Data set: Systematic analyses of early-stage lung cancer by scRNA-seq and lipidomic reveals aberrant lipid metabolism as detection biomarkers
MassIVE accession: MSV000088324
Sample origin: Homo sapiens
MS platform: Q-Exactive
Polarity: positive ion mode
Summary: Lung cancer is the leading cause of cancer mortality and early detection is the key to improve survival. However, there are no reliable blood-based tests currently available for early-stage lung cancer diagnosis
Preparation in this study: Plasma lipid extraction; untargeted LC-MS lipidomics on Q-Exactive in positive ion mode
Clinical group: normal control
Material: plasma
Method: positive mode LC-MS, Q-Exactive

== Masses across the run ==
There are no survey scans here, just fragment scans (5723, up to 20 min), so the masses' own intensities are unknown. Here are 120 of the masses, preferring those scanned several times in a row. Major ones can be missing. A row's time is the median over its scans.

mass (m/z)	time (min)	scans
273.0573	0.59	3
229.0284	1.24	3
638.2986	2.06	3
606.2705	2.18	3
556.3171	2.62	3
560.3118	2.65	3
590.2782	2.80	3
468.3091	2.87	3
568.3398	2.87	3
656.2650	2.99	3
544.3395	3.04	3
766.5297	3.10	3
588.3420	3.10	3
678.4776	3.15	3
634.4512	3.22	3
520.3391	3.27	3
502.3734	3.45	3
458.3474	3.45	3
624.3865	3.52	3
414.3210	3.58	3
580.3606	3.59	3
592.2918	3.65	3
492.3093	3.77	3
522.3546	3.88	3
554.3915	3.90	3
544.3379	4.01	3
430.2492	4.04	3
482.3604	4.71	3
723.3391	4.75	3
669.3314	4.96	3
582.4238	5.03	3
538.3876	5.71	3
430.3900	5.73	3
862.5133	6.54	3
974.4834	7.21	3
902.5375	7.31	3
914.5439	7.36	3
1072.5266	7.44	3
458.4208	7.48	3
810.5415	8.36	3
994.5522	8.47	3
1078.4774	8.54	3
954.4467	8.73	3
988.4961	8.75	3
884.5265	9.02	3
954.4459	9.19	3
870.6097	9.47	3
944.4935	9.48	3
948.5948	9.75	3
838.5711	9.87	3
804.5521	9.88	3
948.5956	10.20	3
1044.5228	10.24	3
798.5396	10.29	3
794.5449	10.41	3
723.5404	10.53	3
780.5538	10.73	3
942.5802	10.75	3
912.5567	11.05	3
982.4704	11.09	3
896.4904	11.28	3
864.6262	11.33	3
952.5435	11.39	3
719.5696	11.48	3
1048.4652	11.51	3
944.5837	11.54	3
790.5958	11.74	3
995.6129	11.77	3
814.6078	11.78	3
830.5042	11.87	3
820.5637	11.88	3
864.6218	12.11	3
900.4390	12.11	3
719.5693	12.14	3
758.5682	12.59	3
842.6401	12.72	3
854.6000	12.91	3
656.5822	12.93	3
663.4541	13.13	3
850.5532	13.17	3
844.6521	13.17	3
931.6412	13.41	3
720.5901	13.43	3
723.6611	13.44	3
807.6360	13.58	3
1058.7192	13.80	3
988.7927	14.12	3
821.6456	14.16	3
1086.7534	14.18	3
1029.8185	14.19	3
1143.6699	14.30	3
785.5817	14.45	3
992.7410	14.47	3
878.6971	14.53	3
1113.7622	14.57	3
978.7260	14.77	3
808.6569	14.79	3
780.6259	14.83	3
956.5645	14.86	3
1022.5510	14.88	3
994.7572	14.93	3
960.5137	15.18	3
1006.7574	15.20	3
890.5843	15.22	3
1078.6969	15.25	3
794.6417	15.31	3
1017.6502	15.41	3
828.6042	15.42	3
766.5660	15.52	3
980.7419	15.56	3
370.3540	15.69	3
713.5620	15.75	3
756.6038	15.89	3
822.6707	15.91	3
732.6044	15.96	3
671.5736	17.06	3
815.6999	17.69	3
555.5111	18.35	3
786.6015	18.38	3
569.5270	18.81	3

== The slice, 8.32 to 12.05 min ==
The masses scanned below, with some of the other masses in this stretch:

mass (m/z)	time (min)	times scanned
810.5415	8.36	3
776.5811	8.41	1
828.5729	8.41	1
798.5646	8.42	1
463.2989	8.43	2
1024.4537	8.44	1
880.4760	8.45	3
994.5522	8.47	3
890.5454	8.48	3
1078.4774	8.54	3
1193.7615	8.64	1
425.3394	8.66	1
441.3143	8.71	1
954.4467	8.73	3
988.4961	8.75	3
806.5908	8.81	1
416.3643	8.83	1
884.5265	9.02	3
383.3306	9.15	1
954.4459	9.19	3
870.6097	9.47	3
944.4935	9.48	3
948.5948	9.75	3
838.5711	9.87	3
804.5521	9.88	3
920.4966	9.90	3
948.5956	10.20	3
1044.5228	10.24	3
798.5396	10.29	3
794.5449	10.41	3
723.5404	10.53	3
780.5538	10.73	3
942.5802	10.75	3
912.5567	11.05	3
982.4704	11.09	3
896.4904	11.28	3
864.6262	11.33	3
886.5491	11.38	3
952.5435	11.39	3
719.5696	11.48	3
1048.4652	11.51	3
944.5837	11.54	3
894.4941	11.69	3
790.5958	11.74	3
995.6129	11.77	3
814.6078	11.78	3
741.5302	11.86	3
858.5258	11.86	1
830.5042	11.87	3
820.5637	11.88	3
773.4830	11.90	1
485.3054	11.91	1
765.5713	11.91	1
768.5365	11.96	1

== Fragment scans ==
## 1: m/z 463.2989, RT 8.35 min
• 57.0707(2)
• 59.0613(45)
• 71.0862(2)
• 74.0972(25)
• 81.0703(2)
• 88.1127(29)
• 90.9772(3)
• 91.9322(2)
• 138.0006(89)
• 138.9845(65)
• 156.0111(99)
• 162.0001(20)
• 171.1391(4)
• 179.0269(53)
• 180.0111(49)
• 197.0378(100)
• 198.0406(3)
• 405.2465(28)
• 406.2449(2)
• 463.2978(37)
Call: By mass alone: 88.1127 C5H14N+, 74.0972 C4H12N+, 59.0613 C2H7N2+. Ranked ion formulas (unconfirmed): C26H43N2O3S+, score 0.32.

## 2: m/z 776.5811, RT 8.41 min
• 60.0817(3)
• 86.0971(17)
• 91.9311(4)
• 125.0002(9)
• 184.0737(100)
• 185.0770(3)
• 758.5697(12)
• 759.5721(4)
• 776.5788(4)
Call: Ion C42H83NO9P+, likely [M+H]+ of C42H82NO9P; structure open. Confidence 0.85. Likely class: Glycerophospholipids.
Annotated peaks: 86.0971 C5H12N+; 125.0002 C2H6O4P+; 758.5697 C42H81NO8P+ (H2O lost); 776.5788 C42H83NO9P+ (precursor)

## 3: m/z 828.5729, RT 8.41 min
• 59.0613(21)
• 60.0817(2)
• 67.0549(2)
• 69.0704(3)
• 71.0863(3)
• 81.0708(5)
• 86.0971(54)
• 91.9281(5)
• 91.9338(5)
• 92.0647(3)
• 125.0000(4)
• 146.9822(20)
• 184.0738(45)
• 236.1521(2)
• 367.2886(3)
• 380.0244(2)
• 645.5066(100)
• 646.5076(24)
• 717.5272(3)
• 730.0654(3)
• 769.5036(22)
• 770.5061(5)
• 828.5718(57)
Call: A weak lead: PC 35:1;O2, C43H84NO10P, [M+Na]+. Confidence 0.58.
Annotated peaks: 81.0708 C6H9+; 86.0971 C5H12N+; 146.9822 C2H5NaO4P+; 769.5036 C40H75NaO10P+ (C3H9N lost); 828.5718 C43H84NNaO10P+ (precursor)

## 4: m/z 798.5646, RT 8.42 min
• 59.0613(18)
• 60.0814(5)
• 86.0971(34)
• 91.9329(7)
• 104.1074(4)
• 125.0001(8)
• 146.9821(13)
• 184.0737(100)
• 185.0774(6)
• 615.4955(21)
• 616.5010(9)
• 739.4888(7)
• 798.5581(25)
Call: Appears at about the same time as scan 2, and the two masses fit one molecule, C42H82NO9P, as [M+H]+ there and [M+Na]+ here. So this ion is probably C42H82NNaO9P+.
Annotated peaks: 60.0814 C3H10N+; 86.0971 C5H12N+; 146.9821 C2H5NaO4P+; 739.4888 C39H73NaO9P+ (C3H9N lost); 798.5581 C42H82NNaO9P+ (precursor)

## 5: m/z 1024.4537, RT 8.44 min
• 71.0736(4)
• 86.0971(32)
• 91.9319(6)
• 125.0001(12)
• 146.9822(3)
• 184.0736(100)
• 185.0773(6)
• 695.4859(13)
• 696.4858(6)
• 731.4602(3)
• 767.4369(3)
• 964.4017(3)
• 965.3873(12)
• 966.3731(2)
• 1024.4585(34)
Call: Mass differences fit C3H9N to 965.3873. By mass alone: 86.0971 C5H12N+.

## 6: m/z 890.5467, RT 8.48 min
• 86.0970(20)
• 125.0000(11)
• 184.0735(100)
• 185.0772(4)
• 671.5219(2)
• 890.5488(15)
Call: Best ion formula, uncertain: C47H82NNaO11P+. Another ion of the same compound would help confirm this. Confidence 0.60.
Annotated peaks: 86.0970 C5H12N+; 890.5488 C47H82NNaO11P+ (precursor)

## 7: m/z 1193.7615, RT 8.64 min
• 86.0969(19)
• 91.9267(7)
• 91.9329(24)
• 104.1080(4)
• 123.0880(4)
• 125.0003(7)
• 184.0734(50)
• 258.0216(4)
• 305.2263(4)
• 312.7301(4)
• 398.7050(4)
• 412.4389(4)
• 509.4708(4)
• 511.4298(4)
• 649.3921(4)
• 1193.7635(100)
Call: By mass alone: 104.1080 C5H14NO+, 86.0969 C5H12N+.

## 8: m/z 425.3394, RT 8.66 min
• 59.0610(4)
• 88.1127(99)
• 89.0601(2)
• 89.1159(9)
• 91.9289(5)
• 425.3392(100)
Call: By mass alone: 88.1127 C5H14N+. Ranked ion formulas (unconfirmed): C24H45N2O4+, score 0.10.

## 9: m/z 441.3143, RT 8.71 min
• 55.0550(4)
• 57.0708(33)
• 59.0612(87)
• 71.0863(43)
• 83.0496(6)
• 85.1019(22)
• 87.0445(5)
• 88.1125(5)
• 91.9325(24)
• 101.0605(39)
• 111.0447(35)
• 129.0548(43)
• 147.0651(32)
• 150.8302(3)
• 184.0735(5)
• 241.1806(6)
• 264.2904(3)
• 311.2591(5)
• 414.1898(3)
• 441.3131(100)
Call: By mass alone: 88.1125 C5H14N+, 87.0445 C4H7O2+, 85.1019 C6H13+, 71.0863 C5H11+, 59.0612 C2H7N2+, 57.0708 C4H9+. Ranked ion formulas (unconfirmed): C24H45N2O3S+, score 0.29.

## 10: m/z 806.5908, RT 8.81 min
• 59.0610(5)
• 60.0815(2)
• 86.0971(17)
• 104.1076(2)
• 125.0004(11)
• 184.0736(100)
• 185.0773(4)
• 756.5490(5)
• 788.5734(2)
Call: A weak lead: PC 35:1;O2, C43H84NO10P, [M+H]+. Confidence 0.57.
Annotated peaks: 86.0971 C5H12N+; 125.0004 C2H6O4P+

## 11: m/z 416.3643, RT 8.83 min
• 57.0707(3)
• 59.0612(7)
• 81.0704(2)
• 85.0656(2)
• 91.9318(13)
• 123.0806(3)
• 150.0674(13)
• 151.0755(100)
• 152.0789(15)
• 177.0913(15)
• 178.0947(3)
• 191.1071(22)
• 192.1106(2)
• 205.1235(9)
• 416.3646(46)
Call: By mass alone: 59.0612 C2H7N2+. Ranked ion formulas (unconfirmed): C26H46N3O+, score 0.11.

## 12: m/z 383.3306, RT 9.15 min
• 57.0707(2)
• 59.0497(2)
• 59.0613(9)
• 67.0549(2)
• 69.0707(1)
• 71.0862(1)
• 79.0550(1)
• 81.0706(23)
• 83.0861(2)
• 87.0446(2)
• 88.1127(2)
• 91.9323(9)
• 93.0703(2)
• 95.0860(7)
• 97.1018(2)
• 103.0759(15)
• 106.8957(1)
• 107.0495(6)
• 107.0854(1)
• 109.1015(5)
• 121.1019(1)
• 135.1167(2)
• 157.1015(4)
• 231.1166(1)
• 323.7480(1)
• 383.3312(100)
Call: Tentatively 3,5-cholestadien-7-one, CC(C)CCCC(C)C1CCC2C3C(=O)C=C4C=CCCC4(C)C3CCC12C or a related isomer (C27H42O, [M+H]+). Confidence 0.51. Likely class: Steroids and steroid derivatives. This scan alone may not settle the call.
Candidates for C27H42O [M+H]+, with the chance of each: 3,5-cholestadien-7-one, CC(C)CCCC(C)C1CCC2C3C(=O)C=C4C=CCCC4(C)C3CCC12C, p=0.37; CC(C)CCCC(C)C1CCC2C3=CC=C4CC(=O)CCC4(C)C3CCC21C, p=0.18; CC(C)CCCC(C)C1CCC2C3=CC(=O)C4CC=CCC4(C)C3CCC21C, p=0.06; not listed, p=0.39
Annotated peaks: 57.0707 C4H9+; 59.0497 C3H7O+; 67.0549 C5H7+; 69.0707 C5H9+; 71.0862 C5H11+; 79.0550 C6H7+; 81.0706 C6H9+; 83.0861 C6H11+; 93.0703 C7H9+; 95.0860 C7H11+; 97.1018 C7H13+; 107.0495 C7H7O+; 107.0854 C8H11+; 109.1015 C8H13+; 121.1019 C9H13+; 135.1167 C10H15+; 157.1015 C12H13+; 383.3312 C27H43O+ (precursor)

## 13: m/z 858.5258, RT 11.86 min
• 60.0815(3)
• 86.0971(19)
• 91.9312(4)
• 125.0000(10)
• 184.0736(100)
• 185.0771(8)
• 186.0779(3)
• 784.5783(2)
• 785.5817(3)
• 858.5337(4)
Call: Best ion formula, uncertain: C46H78NNaO10P+. Another ion of the same compound would help confirm this. Confidence 0.59.
Annotated peaks: 86.0971 C5H12N+; 858.5337 C46H78NNaO10P+ (precursor)

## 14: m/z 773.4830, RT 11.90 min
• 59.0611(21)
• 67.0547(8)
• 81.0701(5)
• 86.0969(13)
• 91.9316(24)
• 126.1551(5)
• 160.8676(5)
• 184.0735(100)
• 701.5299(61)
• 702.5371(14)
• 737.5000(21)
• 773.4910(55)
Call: By mass alone: 86.0969 C5H12N+, 81.0701 C6H9+, 67.0547 C5H7+, 59.0611 C2H7N2+.

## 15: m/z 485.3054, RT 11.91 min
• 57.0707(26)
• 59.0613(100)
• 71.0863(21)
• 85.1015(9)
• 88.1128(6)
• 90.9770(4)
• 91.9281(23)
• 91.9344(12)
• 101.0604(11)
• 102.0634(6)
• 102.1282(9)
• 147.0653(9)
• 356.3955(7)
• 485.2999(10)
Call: By mass alone: 102.1282 C6H16N+, 88.1128 C5H14N+, 85.1015 C6H13+, 71.0863 C5H11+, 59.0613 C2H7N2+, 57.0707 C4H9+. Ranked ion formulas (unconfirmed): C25H45N2O5S+, score 0.11.

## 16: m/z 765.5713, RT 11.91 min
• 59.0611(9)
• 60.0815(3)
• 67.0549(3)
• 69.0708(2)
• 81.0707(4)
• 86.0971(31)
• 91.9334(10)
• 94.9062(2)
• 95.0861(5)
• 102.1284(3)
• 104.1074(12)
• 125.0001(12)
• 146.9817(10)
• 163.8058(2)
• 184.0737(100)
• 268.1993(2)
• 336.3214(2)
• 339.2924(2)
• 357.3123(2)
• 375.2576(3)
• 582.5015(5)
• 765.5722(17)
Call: By mass alone: 104.1074 C5H14NO+, 86.0971 C5H12N+, 59.0611 C2H7N2+.

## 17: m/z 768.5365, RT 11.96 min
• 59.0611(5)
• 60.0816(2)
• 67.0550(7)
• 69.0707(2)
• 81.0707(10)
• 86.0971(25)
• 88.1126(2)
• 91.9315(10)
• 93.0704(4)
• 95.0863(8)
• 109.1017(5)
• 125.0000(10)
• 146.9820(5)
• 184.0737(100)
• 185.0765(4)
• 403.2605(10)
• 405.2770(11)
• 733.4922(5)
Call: By mass alone: 95.0863 C7H11+, 86.0971 C5H12N+, 81.0707 C6H9+, 67.0550 C5H7+.

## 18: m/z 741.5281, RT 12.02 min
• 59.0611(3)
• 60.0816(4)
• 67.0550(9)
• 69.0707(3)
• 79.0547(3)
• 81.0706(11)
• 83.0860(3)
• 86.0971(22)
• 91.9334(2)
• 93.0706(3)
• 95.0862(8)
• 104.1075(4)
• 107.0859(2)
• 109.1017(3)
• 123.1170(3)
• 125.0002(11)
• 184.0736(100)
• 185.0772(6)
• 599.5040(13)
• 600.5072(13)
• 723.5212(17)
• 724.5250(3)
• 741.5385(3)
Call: Best ion formula, uncertain: C41H75NO8P+. What was isolated is the M+1 isotope of that ion. Confidence 0.67.

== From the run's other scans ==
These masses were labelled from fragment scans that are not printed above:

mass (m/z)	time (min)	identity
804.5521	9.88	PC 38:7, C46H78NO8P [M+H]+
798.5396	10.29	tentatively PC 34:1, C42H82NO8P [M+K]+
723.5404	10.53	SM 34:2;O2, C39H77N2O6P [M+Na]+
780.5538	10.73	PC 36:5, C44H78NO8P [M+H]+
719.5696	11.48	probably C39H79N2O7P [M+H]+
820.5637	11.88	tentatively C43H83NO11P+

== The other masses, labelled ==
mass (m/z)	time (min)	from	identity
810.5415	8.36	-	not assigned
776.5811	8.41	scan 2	probably C42H82NO9P [M+H]+
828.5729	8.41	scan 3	tentatively PC 35:1;O2, C43H84NO10P [M+Na]+
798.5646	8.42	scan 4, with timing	probably [M+Na]+ of the molecule that gives 776.5811 (C42H82NO9P)
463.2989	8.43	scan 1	not assigned
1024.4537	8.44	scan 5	not assigned
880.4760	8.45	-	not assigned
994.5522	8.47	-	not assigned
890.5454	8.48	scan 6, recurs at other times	tentatively C47H82NNaO11P+ (perhaps background, or a peak's tail)
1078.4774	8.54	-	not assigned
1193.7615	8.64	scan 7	not assigned
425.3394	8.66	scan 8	not assigned
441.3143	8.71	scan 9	not assigned
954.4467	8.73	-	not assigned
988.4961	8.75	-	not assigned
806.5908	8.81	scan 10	tentatively PC 35:1;O2, C43H84NO10P [M+H]+
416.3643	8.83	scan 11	not assigned
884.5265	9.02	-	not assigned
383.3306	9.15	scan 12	tentatively 3,5-cholestadien-7-one or an isomer, C27H42O [M+H]+
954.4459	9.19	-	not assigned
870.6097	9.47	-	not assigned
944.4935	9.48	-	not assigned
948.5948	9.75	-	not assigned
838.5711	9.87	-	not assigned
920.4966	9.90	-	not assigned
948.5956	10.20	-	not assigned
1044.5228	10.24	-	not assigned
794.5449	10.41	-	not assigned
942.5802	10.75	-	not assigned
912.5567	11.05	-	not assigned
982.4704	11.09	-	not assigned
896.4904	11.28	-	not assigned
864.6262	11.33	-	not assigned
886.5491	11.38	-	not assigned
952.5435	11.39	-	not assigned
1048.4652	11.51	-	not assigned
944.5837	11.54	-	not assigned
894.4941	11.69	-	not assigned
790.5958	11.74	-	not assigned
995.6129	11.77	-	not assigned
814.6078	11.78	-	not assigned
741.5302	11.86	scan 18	perhaps an isotope peak of C41H75NO8P+
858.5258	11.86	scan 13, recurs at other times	tentatively C46H78NNaO10P+ (perhaps background, or a peak's tail)
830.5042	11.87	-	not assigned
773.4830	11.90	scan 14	not assigned
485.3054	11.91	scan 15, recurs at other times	not assigned (perhaps background, or a peak's tail)
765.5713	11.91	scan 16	not assigned
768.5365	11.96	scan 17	not assigned

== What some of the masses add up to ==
- At 8.41 min, 2 masses probably come from one molecule, C42H82NO9P: 776.5811 [M+H]+ and 798.5646 [M+Na]+.